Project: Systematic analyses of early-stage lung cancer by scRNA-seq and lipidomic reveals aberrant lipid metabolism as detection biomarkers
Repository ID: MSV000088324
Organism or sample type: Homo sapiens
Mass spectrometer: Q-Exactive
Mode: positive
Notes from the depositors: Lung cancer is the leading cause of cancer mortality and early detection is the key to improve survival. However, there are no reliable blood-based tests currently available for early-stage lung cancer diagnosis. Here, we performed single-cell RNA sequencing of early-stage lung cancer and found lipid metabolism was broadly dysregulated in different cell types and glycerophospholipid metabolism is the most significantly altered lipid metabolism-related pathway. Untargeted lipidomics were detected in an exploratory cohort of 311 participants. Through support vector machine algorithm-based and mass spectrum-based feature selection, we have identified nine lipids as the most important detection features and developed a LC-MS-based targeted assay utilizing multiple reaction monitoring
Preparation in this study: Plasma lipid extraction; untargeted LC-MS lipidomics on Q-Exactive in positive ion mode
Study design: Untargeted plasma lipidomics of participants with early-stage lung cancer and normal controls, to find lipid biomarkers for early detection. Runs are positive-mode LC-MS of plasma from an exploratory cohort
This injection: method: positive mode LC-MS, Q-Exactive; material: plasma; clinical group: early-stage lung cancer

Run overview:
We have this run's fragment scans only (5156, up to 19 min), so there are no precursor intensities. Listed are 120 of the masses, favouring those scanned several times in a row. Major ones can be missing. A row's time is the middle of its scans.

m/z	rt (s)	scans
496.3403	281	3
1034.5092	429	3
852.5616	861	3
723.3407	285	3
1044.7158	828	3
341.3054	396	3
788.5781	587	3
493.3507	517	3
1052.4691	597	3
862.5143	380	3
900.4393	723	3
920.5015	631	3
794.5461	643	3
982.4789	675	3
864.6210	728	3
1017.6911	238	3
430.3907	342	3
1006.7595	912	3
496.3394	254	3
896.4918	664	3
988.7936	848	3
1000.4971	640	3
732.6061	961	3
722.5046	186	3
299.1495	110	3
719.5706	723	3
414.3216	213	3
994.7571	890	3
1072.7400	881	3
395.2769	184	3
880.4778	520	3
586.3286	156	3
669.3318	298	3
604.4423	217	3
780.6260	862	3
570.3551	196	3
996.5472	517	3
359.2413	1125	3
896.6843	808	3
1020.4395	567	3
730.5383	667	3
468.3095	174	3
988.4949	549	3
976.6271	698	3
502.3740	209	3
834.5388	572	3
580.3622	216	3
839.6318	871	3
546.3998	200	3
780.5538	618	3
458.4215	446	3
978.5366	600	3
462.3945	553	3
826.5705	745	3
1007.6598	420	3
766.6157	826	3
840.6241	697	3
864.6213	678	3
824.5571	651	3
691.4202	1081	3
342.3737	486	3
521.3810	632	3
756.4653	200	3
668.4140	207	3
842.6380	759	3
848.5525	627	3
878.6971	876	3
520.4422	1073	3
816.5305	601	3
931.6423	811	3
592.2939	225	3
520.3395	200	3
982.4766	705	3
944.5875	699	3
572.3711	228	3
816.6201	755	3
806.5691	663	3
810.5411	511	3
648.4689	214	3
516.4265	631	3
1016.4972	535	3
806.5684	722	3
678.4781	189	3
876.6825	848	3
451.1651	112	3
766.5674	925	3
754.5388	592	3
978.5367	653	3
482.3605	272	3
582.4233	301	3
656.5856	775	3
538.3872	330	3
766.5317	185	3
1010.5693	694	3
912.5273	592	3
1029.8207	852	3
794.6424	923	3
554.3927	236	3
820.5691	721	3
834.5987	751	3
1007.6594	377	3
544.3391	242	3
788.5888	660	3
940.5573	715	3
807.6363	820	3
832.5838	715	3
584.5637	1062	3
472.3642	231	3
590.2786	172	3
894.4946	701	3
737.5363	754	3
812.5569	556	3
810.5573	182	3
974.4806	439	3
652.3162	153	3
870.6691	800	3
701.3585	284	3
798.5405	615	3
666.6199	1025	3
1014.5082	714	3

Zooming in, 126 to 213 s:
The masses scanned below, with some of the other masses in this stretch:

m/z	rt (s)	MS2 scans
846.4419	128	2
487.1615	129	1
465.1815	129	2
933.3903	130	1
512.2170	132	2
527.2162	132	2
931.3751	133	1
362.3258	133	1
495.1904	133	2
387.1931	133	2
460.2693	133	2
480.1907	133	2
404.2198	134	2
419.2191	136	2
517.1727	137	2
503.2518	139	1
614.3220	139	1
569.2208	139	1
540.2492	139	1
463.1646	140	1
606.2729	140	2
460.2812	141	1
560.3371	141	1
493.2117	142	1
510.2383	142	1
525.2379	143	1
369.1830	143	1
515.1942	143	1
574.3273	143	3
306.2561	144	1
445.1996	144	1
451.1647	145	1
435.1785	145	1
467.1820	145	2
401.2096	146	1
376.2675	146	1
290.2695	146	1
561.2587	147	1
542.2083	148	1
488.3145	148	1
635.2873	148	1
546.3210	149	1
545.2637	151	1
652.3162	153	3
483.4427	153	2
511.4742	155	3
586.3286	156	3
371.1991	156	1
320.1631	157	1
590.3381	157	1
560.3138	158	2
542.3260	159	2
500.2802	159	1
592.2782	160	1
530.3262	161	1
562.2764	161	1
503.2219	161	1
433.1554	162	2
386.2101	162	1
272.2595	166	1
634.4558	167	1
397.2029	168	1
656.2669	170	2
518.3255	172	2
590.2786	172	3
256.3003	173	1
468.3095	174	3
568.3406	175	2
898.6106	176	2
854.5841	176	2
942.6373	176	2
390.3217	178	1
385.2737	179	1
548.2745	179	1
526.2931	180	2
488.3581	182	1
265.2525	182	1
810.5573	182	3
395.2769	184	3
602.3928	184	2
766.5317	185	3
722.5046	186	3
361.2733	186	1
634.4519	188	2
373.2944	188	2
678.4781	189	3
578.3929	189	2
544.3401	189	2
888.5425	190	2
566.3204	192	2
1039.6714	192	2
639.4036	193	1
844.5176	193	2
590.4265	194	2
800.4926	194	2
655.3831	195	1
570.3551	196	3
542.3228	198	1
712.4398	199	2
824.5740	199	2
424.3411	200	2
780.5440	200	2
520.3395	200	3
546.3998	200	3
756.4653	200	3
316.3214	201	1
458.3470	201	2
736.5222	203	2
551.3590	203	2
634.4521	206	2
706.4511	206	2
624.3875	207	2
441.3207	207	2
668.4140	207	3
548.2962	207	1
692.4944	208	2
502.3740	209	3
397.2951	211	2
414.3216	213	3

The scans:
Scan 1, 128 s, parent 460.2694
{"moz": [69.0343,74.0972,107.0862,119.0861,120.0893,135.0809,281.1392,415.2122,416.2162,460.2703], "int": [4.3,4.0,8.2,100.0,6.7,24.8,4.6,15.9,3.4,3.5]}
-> Neutral losses: C2H7N to 415.2122. Fragments with one fitting formula: 119.0861 C9H11+, 107.0862 C8H11+. No formula scored well. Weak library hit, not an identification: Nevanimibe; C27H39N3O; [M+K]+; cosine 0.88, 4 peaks.

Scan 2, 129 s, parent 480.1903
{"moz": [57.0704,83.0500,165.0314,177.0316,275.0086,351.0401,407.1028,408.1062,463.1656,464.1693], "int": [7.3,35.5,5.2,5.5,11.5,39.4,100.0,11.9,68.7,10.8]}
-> Best ion formula, uncertain: C20H36NO8P2+.
Structure candidates for C20H32O8P2 [M+NH4]+, most likely first:
- COP1(=O)OCC2(CO1)COP(=O)(Oc1ccc(C(C)(C)C)cc1C(C)(C)C)OC2 (in silico): 0.12
- none of these: 0.88
Peaks:
- m/z 57.0704 C4H9+
- m/z 83.0500 C5H7O+
- m/z 165.0314 C5H10O4P+
- m/z 177.0316 C6H10O4P+
- m/z 275.0086 C6H13O8P2+
- m/z 351.0401 C12H17O8P2+
- m/z 407.1028 C16H25O8P2+ loss of C4H11N
- m/z 463.1656 C20H33O8P2+ loss of NH3

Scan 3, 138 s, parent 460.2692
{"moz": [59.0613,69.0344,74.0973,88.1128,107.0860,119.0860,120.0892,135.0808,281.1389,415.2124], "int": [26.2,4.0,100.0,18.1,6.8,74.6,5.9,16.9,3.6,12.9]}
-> Neutral losses: C2H7N to 415.2124. Fragments with one fitting formula: 119.0860 C9H11+, 107.0860 C8H11+, 88.1128 C5H14N+, 74.0973 C4H12N+, 59.0613 C2H7N2+. No formula scored well. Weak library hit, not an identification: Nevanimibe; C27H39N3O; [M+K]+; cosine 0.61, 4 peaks.

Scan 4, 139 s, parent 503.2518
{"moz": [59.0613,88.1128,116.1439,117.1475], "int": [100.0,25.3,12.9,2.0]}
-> Fragments with one fitting formula: 116.1439 C7H18N+, 88.1128 C5H14N+, 59.0613 C2H7N2+. No formula scored well. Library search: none.

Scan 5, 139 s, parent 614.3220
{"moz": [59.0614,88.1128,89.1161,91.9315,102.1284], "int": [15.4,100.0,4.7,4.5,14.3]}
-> Fragments with one fitting formula: 102.1284 C6H16N+, 88.1128 C5H14N+, 59.0614 C2H7N2+. No formula scored well. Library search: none.

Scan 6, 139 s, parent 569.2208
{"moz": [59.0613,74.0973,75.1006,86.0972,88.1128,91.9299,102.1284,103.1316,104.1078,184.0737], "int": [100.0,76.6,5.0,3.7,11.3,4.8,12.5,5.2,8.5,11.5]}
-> Fragments with one fitting formula: 104.1078 C5H14NO+, 102.1284 C6H16N+, 88.1128 C5H14N+, 74.0973 C4H12N+, 59.0613 C2H7N2+. Candidate ion formulas, none certain: C22H37N2O15+ 0.13. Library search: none.

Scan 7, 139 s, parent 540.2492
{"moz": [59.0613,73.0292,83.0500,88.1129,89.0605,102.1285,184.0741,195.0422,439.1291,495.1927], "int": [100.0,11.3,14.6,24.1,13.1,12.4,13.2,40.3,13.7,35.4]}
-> Neutral losses: C2H7N to 495.1927. Fragments with one fitting formula: 102.1285 C6H16N+, 89.0605 C4H9O2+, 88.1129 C5H14N+, 73.0292 C3H5O2+, 59.0613 C2H7N2+. No formula scored well. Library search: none.

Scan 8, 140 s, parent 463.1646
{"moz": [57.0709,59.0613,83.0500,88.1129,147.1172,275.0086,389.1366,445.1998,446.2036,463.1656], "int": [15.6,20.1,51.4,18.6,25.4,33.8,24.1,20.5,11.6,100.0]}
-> Best ion formula, uncertain: C20H33O8P2+. This scan alone may not settle the call.
Structure candidates for C20H32O8P2 [M+H]+, most likely first:
- COP1(=O)OCC2(CO1)COP(=O)(Oc1ccc(C(C)(C)C)cc1C(C)(C)C)OC2 (in silico): 0.10
- none of these: 0.90
Peaks:
- m/z 57.0709 C4H9+
- m/z 83.0500 C5H7O+
- m/z 147.1172 C11H15+
- m/z 275.0086 C6H13O8P2+
- m/z 463.1656 precursor

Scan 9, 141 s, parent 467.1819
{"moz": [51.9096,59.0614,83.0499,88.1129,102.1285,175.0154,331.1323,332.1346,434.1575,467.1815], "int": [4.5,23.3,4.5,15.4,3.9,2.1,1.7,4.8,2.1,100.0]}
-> Fragments with one fitting formula: 102.1285 C6H16N+, 88.1129 C5H14N+, 59.0614 C2H7N2+. Candidate ion formulas, none certain: C25H27N2O7+ 0.08. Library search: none.

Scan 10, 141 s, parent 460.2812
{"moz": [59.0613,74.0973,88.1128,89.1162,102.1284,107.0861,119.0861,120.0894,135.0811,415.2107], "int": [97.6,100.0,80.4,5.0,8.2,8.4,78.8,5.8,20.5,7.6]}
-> Fragments with one fitting formula: 119.0861 C9H11+, 107.0861 C8H11+, 102.1284 C6H16N+, 88.1128 C5H14N+, 74.0973 C4H12N+, 59.0613 C2H7N2+. Candidate ion formulas, none certain: C25H38N3O5+ 0.13. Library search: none.

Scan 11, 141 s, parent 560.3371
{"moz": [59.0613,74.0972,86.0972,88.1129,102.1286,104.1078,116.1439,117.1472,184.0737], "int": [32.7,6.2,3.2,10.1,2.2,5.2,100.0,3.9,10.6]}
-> Fragments with one fitting formula: 116.1439 C7H18N+, 104.1078 C5H14NO+, 88.1129 C5H14N+, 74.0972 C4H12N+, 59.0613 C2H7N2+. No formula scored well. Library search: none.

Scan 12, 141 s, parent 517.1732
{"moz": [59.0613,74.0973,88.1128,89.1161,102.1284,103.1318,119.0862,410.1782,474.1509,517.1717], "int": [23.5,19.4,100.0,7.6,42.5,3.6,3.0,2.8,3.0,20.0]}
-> Fragments with one fitting formula: 102.1284 C6H16N+, 88.1128 C5H14N+, 74.0973 C4H12N+, 59.0613 C2H7N2+. No formula scored well. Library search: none.

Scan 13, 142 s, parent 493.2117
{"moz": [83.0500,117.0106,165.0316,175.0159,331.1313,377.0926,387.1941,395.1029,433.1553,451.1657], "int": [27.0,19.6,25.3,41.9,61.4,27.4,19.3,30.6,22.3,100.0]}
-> Best ion formula, uncertain: C22H39O8P2+. Another ion of the same compound would help confirm this.
Peaks:
- m/z 83.0500 C5H7O+
- m/z 165.0316 C5H10O4P+
- m/z 175.0159 C6H8O4P+
- m/z 377.0926 C15H23O7P2+
- m/z 395.1029 C15H25O8P2+ loss of C7H14
- m/z 433.1553 C19H31O7P2+ loss of C3H8O
- m/z 451.1657 C19H33O8P2+ loss of C3H6

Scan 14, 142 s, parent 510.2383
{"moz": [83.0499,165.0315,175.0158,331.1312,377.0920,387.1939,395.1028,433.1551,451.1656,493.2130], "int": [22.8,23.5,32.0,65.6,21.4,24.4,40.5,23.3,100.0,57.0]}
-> Likely formula C22H38O8P2 ([M+NH4]+, ion C22H42NO8P2+).
Peaks:
- m/z 83.0499 C5H7O+
- m/z 165.0315 C5H10O4P+
- m/z 175.0158 C6H8O4P+
- m/z 395.1028 C15H25O8P2+
- m/z 433.1551 C19H31O7P2+
- m/z 451.1656 C19H33O8P2+ loss of C3H9N
- m/z 493.2130 C22H39O8P2+ loss of NH3

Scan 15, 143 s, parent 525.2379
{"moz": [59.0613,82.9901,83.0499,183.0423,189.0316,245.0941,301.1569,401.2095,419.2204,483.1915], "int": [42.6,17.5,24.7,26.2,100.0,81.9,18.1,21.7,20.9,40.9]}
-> Neutral losses: C3H6 to 483.1915. Fragments with one fitting formula: 59.0613 C2H7N2+. No formula scored well. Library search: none.

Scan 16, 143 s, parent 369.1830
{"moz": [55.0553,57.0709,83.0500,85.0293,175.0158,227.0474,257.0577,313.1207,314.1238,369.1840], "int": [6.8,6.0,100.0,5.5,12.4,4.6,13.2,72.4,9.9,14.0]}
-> Best ion formula, uncertain: C19H30O5P+.
Structure candidates for C19H29O5P [M+H]+, most likely first:
- CC(C)(C)c1ccc(OP2(=O)OCC3(COC3)CO2)c(C(C)(C)C)c1 (in silico): 0.14
- none of these: 0.86
Peaks:
- m/z 55.0553 C4H7+
- m/z 57.0709 C4H9+
- m/z 83.0500 C5H7O+
- m/z 85.0293 C4H5O2+
- m/z 175.0158 C6H8O4P+
- m/z 227.0474 C10H12O4P+
- m/z 257.0577 C11H14O5P+
- m/z 313.1207 C15H22O5P+ loss of C4H8
- m/z 369.1840 precursor

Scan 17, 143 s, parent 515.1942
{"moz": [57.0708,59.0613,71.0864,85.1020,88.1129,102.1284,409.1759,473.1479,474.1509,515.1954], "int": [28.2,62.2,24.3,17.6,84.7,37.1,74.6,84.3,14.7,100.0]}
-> Comes out with scan 14, and together they fit one molecule, C22H38O8P2, as [M+NH4]+ there and [M+Na]+ here. That would make the ion C22H38NaO8P2+.

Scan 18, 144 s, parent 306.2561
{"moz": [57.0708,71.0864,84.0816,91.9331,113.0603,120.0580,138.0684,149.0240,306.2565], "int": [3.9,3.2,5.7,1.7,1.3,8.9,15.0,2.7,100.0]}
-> Likely (3-chloro-2-hydroxypropyl)-dodecyl-dimethylazanium, CCCCCCCCCCCC[N+](C)(C)CC(O)CCl or a close isomer (C17H37ClNO, [M]+).
Peaks:
- m/z 57.0708 C4H9+
- m/z 71.0864 C5H11+
- m/z 84.0816 C5H10N+
- m/z 120.0580 C5H11ClN+
- m/z 138.0684 C5H13ClNO+
- m/z 306.2565 precursor

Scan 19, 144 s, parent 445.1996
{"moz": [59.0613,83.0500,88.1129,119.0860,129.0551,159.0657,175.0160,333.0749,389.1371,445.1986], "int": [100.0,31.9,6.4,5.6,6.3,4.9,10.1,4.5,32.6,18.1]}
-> Neutral losses: C4H8 to 389.1371. Fragments with one fitting formula: 119.0860 C9H11+, 88.1129 C5H14N+, 59.0613 C2H7N2+. No formula scored well. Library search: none.

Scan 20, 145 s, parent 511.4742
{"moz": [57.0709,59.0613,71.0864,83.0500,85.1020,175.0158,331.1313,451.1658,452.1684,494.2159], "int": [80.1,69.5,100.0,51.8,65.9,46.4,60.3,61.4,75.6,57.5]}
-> Best ion formula, uncertain: C32H63O4+. Some main peaks are unassigned, so the spectrum may be mixed.

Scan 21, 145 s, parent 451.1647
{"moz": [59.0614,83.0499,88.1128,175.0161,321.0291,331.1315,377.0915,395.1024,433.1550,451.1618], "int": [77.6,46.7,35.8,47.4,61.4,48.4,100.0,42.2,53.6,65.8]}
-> Neutral losses: H2O to 433.1550, C4H8 to 395.1024. Fragments with one fitting formula: 88.1128 C5H14N+, 59.0614 C2H7N2+. Candidate ion formulas, none certain: C21H28N2O7P+ 0.29; C23H24ClN6O2+ 0.14. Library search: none.

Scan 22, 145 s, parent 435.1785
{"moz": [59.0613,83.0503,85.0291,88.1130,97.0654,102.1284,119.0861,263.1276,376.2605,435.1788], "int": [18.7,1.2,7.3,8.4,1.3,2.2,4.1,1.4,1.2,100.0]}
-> Best ion formula, uncertain: C24H28NaO6+. Another ion of the same compound would help confirm this.

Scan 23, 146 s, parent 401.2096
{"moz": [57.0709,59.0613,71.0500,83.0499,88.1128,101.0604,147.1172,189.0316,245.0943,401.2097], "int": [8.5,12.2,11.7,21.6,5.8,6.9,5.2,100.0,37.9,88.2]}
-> Best ion formula, uncertain: C20H34O6P+.
Peaks:
- m/z 57.0709 C4H9+
- m/z 71.0500 C4H7O+
- m/z 83.0499 C5H7O+
- m/z 101.0604 C5H9O2+
- m/z 147.1172 C11H15+
- m/z 189.0316 C7H10O4P+
- m/z 245.0943 C11H18O4P+
- m/z 401.2097 precursor

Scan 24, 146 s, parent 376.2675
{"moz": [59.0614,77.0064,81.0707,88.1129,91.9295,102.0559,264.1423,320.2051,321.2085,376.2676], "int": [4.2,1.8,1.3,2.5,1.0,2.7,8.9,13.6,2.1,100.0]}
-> Ion formula C17H39NNaO6+; adduct and structure open. Another ion of the same compound would help confirm this.

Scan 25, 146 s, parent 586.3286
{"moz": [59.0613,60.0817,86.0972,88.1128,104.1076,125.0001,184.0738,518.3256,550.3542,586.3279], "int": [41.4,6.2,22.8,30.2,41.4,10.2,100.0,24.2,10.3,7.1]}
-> Neutral losses: HCl to 550.3542. Fragments with one fitting formula: 104.1076 C5H14NO+, 88.1128 C5H14N+, 86.0972 C5H12N+, 60.0817 C3H10N+, 59.0613 C2H7N2+. Possible markers: 104.1076 (choline). No formula scored well. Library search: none.

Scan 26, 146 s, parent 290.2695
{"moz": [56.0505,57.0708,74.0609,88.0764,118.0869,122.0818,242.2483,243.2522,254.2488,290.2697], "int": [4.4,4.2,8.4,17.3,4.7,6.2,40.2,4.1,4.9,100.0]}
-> Likely formula C16H35NO3 ([M+H]+, ion C16H36NO3+).
Structure candidates for C16H35NO3 [M+H]+, most likely first:
- N,N-bis(2-hydroxyethyl)dodecan-1-amine oxide, CCCCCCCCCCCC[N+]([O-])(CCO)CCO: 0.49
- none of these: 0.51
Peaks:
- m/z 56.0505 C3H6N+
- m/z 57.0708 C4H9+
- m/z 74.0609 C3H8NO+
- m/z 88.0764 C4H10NO+
- m/z 118.0869 C5H12NO2+
- m/z 122.0818 C4H12NO3+
- m/z 242.2483 C15H32NO+ loss of CH4O2
- m/z 254.2488 C16H32NO+ loss of 2 H2O
- m/z 290.2697 precursor

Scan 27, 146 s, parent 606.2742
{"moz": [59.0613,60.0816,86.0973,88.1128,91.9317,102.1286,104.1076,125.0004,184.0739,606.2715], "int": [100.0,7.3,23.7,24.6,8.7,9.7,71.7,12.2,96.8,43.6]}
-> Fragments with one fitting formula: 104.1076 C5H14NO+, 102.1286 C6H16N+, 88.1128 C5H14N+, 86.0973 C5H12N+, 60.0816 C3H10N+, 59.0613 C2H7N2+. Possible markers: 104.1076 (choline). No formula scored well. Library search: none.

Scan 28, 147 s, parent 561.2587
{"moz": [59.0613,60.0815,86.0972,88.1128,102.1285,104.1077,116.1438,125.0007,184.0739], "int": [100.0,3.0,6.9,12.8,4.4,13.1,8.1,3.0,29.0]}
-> Fragments with one fitting formula: 116.1438 C7H18N+, 104.1077 C5H14NO+, 88.1128 C5H14N+, 86.0972 C5H12N+, 59.0613 C2H7N2+. No formula scored well. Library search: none.

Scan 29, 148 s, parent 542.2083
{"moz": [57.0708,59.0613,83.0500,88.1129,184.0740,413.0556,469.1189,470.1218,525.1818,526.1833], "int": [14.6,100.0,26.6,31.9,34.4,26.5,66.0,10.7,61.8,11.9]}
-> Best ion formula, uncertain: C25H38NO8P2+.
Peaks:
- m/z 57.0708 C4H9+
- m/z 83.0500 C5H7O+
- m/z 413.0556 C17H19O8P2+
- m/z 469.1189 C21H27O8P2+ loss of C4H11N
- m/z 525.1818 C25H35O8P2+ loss of NH3

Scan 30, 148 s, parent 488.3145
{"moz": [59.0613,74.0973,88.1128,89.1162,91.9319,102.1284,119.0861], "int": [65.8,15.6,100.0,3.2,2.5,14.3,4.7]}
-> Fragments with one fitting formula: 102.1284 C6H16N+, 88.1128 C5H14N+, 74.0973 C4H12N+, 59.0613 C2H7N2+. No formula scored well. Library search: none.

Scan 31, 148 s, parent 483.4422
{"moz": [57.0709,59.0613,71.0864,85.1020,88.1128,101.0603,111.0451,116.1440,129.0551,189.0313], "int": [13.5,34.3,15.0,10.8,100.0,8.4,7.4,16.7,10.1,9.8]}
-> Likely formula C30H58O4 ([M+H]+, ion C30H59O4+). Some main peaks are unassigned, so the spectrum may be mixed.

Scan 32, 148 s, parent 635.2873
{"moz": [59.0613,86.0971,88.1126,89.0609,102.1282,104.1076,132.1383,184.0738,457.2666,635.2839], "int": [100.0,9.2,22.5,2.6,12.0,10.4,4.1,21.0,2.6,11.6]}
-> Fragments with one fitting formula: 104.1076 C5H14NO+, 102.1282 C6H16N+, 88.1126 C5H14N+, 86.0971 C5H12N+, 59.0613 C2H7N2+. No formula scored well. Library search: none.

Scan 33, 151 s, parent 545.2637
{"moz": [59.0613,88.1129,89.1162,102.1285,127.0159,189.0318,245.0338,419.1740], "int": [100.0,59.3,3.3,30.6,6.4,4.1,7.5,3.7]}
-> Fragments with one fitting formula: 102.1285 C6H16N+, 88.1129 C5H14N+, 59.0613 C2H7N2+. No formula scored well. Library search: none.

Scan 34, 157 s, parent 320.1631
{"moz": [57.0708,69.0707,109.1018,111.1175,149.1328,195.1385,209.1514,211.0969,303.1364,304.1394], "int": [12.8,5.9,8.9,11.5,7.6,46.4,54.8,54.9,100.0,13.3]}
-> Fragments with one fitting formula: 149.1328 C11H17+, 111.1175 C8H15+, 109.1018 C8H13+, 69.0707 C5H9+, 57.0708 C4H9+. No formula scored well. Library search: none.

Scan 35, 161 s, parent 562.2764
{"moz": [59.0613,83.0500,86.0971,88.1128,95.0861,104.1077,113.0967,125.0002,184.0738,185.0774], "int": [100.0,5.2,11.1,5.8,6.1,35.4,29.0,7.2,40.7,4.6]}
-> Fragments with one fitting formula: 104.1077 C5H14NO+, 95.0861 C7H11+, 88.1128 C5H14N+, 86.0971 C5H12N+, 59.0613 C2H7N2+. Possible markers: 104.1077 (choline). No formula scored well. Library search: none.

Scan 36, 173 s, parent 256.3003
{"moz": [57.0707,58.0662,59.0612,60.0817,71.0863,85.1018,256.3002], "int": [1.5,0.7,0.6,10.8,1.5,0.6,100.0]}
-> Level 3: C17H38N | [M]+ | Trimethyltetradecylammonium or isomer | CCCCCCCCCCCCCC[N+](C)(C)C Chain isomers are possible.
Peaks:
- m/z 57.0707 C4H9+
- m/z 58.0662 C3H8N+
- m/z 60.0817 C3H10N+
- m/z 71.0863 C5H11+
- m/z 85.1018 C6H13+
- m/z 256.3002 precursor

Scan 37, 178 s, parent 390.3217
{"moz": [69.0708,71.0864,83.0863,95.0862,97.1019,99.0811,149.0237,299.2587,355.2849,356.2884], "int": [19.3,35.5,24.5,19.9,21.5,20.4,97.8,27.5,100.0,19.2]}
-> Likely formula C21H40O5 ([M+NH4]+, ion C21H44NO5+).
Peaks:
- m/z 69.0708 C5H9+
- m/z 71.0864 C5H11+
- m/z 83.0863 C6H11+
- m/z 95.0862 C7H11+
- m/z 97.1019 C7H13+
- m/z 99.0811 C6H11O+
- m/z 299.2587 C18H35O3+ loss of C3H9NO2
- m/z 355.2849 C21H39O4+ loss of H2O + NH3

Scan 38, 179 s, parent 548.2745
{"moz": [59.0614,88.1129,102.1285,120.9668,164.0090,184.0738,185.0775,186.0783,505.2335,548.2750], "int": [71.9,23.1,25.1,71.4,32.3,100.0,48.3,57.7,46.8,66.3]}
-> Ion formula C27H44NNaO7P+; adduct and structure open.
Peaks:
- m/z 88.1129 C5H14N+
- m/z 102.1285 C6H16N+
- m/z 164.0090 C2H8NNaO4P+
- m/z 186.0783 C8H12NO4+
- m/z 505.2335 C25H39NaO7P+ loss of C2H5N
- m/z 548.2750 precursor

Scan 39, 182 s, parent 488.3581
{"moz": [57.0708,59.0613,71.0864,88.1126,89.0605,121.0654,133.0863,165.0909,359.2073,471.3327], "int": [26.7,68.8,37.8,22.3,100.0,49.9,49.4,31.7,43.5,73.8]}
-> Ion formula C26H50NO7+; adduct and structure open. Likely class: Benzene and substituted derivatives.
Peaks:
- m/z 57.0708 C4H9+
- m/z 71.0864 C5H11+
- m/z 121.0654 C8H9O+
- m/z 165.0909 C10H13O2+
- m/z 359.2073 C18H31O7+
- m/z 471.3327 C26H47O7+ loss of NH3

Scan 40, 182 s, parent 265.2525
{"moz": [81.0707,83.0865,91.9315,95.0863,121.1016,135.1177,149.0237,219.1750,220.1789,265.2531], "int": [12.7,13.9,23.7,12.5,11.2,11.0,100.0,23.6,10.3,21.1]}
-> Best ion formula, uncertain: C18H33O+. May be an in-source fragment. Some main peaks are unassigned, so the spectrum may be mixed.

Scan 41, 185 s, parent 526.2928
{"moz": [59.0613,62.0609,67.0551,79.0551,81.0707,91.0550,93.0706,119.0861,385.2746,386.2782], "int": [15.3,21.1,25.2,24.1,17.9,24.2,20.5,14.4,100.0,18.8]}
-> Fragments are those of a lysophosphatidylethanolamine. Mass fits LPE 22:6, C27H44NO7P, as [M+H]+.
Peaks:
- m/z 62.0609 C2H8NO+
- m/z 67.0551 C5H7+
- m/z 79.0551 C6H7+
- m/z 81.0707 C6H9+
- m/z 91.0550 C7H7+
- m/z 93.0706 C7H9+
- m/z 119.0861 C9H11+

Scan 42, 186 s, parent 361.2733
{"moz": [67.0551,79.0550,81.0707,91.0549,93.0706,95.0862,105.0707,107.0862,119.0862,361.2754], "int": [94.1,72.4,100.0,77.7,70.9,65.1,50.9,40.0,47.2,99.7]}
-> Ion formula C23H37O3+; adduct and structure open.
Peaks:
- m/z 67.0551 C5H7+
- m/z 79.0550 C6H7+
- m/z 81.0707 C6H9+
- m/z 91.0549 C7H7+
- m/z 93.0706 C7H9+
- m/z 95.0862 C7H11+
- m/z 105.0707 C8H9+
- m/z 107.0862 C8H11+
- m/z 119.0862 C9H11+
- m/z 361.2754 precursor

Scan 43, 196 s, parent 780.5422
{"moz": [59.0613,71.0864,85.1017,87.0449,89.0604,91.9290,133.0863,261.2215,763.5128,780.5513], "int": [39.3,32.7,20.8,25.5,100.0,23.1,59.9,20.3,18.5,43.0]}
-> Best ion formula, uncertain: C40H78NO13+.
Peaks:
- m/z 71.0864 C5H11+
- m/z 85.1017 C6H13+
- m/z 87.0449 C4H7O2+
- m/z 89.0604 C4H9O2+
- m/z 133.0863 C6H13O3+
- m/z 261.2215 C18H29O+
- m/z 780.5513 precursor

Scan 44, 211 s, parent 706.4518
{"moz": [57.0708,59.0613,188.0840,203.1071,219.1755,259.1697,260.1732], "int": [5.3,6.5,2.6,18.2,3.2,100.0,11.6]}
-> Fragments with one fitting formula: 59.0613 C2H7N2+, 57.0708 C4H9+. No formula scored well. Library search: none.

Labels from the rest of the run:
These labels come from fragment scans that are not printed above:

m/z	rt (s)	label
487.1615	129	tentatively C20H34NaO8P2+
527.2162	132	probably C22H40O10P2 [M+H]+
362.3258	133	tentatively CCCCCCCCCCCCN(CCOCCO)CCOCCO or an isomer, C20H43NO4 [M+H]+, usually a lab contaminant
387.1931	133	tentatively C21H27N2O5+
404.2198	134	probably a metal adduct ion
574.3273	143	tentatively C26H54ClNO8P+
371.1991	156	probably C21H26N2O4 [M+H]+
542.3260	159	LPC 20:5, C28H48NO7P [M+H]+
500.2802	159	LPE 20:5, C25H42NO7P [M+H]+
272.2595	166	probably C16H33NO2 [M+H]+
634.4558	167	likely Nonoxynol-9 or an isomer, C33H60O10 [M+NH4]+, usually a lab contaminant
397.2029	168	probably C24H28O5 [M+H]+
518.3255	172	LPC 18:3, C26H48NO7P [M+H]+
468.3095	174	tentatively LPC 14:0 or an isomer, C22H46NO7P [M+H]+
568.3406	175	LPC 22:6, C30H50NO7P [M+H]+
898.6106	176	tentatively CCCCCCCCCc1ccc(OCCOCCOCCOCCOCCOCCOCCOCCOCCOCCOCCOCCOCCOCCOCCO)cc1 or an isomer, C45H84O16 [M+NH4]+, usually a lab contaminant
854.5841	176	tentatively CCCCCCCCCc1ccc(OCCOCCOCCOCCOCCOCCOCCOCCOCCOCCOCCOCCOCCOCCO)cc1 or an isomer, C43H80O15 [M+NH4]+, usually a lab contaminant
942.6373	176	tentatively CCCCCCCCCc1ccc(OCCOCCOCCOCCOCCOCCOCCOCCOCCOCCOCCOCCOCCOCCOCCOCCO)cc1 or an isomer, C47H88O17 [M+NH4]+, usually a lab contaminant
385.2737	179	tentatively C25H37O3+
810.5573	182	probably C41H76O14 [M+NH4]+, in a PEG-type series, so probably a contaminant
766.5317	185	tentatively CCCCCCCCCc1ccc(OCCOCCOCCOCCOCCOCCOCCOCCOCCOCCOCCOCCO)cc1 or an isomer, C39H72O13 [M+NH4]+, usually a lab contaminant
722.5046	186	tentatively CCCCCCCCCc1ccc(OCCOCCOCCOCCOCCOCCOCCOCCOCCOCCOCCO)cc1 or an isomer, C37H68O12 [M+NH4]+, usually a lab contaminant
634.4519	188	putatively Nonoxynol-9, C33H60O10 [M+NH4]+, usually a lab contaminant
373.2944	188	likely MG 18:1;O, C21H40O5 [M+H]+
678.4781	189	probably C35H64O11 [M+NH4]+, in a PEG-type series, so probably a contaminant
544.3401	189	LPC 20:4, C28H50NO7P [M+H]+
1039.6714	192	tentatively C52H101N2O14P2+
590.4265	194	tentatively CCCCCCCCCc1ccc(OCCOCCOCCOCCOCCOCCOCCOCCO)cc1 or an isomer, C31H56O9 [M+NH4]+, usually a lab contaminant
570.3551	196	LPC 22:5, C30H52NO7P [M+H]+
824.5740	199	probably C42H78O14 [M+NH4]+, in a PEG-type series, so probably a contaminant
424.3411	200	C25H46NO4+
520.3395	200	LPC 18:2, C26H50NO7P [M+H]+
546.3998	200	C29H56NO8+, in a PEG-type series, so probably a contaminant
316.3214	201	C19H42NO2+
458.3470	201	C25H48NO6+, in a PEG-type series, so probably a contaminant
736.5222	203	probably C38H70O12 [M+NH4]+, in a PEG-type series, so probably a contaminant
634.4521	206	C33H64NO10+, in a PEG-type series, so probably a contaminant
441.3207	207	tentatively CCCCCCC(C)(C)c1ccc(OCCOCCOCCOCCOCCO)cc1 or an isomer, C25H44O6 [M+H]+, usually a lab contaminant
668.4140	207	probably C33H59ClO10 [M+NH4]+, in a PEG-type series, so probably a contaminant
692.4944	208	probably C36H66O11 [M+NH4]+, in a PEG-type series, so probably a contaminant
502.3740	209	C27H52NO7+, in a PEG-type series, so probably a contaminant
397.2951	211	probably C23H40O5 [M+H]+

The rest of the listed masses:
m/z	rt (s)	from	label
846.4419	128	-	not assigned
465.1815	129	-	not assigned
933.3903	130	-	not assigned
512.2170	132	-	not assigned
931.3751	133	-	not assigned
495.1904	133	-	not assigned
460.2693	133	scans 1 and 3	not assigned
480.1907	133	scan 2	tentatively C20H36NO8P2+
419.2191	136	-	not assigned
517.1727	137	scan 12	not assigned
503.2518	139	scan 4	not assigned
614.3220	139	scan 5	not assigned
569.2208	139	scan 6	not assigned
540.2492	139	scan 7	not assigned
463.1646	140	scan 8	tentatively C20H33O8P2+
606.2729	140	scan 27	not assigned
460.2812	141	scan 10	not assigned
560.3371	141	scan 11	not assigned
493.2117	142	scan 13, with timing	probably [M+H]+ of the molecule that gives 510.2383 (C22H38O8P2)
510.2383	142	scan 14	probably C22H38O8P2 [M+NH4]+
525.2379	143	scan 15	not assigned
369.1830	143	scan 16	tentatively C19H30O5P+
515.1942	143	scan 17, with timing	probably [M+Na]+ of the molecule that gives 510.2383 (C22H38O8P2)
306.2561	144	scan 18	likely (3-chloro-2-hydroxypropyl)-dodecyl-dimethylazanium or an isomer, C17H37ClNO [M]+, usually a lab contaminant
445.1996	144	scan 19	not assigned
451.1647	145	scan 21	not assigned
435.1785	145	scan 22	tentatively C24H28NaO6+
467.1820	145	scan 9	not assigned
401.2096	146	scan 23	tentatively C20H34O6P+
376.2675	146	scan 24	probably C17H39NNaO6+
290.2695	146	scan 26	probably C16H35NO3 [M+H]+
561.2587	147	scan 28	not assigned
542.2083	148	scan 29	tentatively C25H38NO8P2+
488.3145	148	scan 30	not assigned
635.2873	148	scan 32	not assigned
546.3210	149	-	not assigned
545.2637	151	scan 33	not assigned
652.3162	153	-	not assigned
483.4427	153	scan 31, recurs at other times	probably C30H58O4 [M+H]+ (the spectrum may be mixed) (perhaps background, or a peak's tail)
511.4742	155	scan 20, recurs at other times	tentatively C32H63O4+ (the spectrum may be mixed) (perhaps background, or a peak's tail)
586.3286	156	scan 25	not assigned
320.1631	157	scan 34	not assigned
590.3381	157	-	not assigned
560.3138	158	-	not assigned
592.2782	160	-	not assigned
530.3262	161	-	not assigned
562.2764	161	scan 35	not assigned
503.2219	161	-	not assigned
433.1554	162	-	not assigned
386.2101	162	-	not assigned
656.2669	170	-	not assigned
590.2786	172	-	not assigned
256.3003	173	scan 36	tentatively Trimethyltetradecylammonium or an isomer, C17H38N [M]+, usually a lab contaminant
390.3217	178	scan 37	probably C21H40O5 [M+NH4]+
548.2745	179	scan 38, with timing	probably [M+Na]+ of the molecule that gives 526.2931 (LPE 22:6)
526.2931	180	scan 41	LPE 22:6, C27H44NO7P [M+H]+
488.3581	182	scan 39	C26H50NO7+
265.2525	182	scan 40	tentatively C18H33O+ (the spectrum may be mixed)
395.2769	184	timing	probably [M+Na]+ of the molecule that gives 373.2944 (likely MG 18:1;O)
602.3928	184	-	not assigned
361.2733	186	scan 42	C23H37O3+
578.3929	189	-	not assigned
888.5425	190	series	likely an ethoxylated polymer, one of a series 44.026 Da apart in neutral mass
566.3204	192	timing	probably [M+Na]+ of the molecule that gives 544.3401 (LPC 20:4)
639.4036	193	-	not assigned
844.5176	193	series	likely an ethoxylated polymer, one of a series 44.026 Da apart in neutral mass
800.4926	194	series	likely an ethoxylated polymer, one of a series 44.026 Da apart in neutral mass
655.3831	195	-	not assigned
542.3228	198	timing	probably [M+Na]+ of the molecule that gives 520.3395 (LPC 18:2)
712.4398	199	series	likely an ethoxylated polymer, one of a series 44.026 Da apart in neutral mass
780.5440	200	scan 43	tentatively C40H78NO13+, in a PEG-type series, so probably a contaminant
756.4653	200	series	likely an ethoxylated polymer, one of a series 44.026 Da apart in neutral mass
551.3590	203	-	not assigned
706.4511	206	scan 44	not assigned
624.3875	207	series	likely an ethoxylated polymer, one of a series 44.026 Da apart in neutral mass
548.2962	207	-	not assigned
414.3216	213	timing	probably [M+NH4]+ of the molecule that gives 397.2951 (C23H40O5)

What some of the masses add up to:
- At 142 s, 3 masses probably come from one molecule, C22H38O8P2: 510.2383 [M+NH4]+, 493.2117 [M+H]+ and 515.1942 [M+Na]+.
- At 180 s, 2 masses probably come from one molecule, LPE 22:6 (C27H44NO7P): 526.2931 [M+H]+ and 548.2745 [M+Na]+.
- At 188 s, 2 masses probably come from one molecule, likely MG 18:1;O (C21H40O5): 373.2944 [M+H]+ and 395.2769 [M+Na]+.
- At 189 s, 2 masses probably come from one molecule, LPC 20:4 (C28H50NO7P): 544.3401 [M+H]+ and 566.3204 [M+Na]+.
- At 200 s, 2 masses probably come from one molecule, LPC 18:2 (C26H50NO7P): 520.3395 [M+H]+ and 542.3228 [M+Na]+.
- At 211 s, 2 masses probably come from one molecule, C23H40O5: 397.2951 [M+H]+ and 414.3216 [M+NH4]+.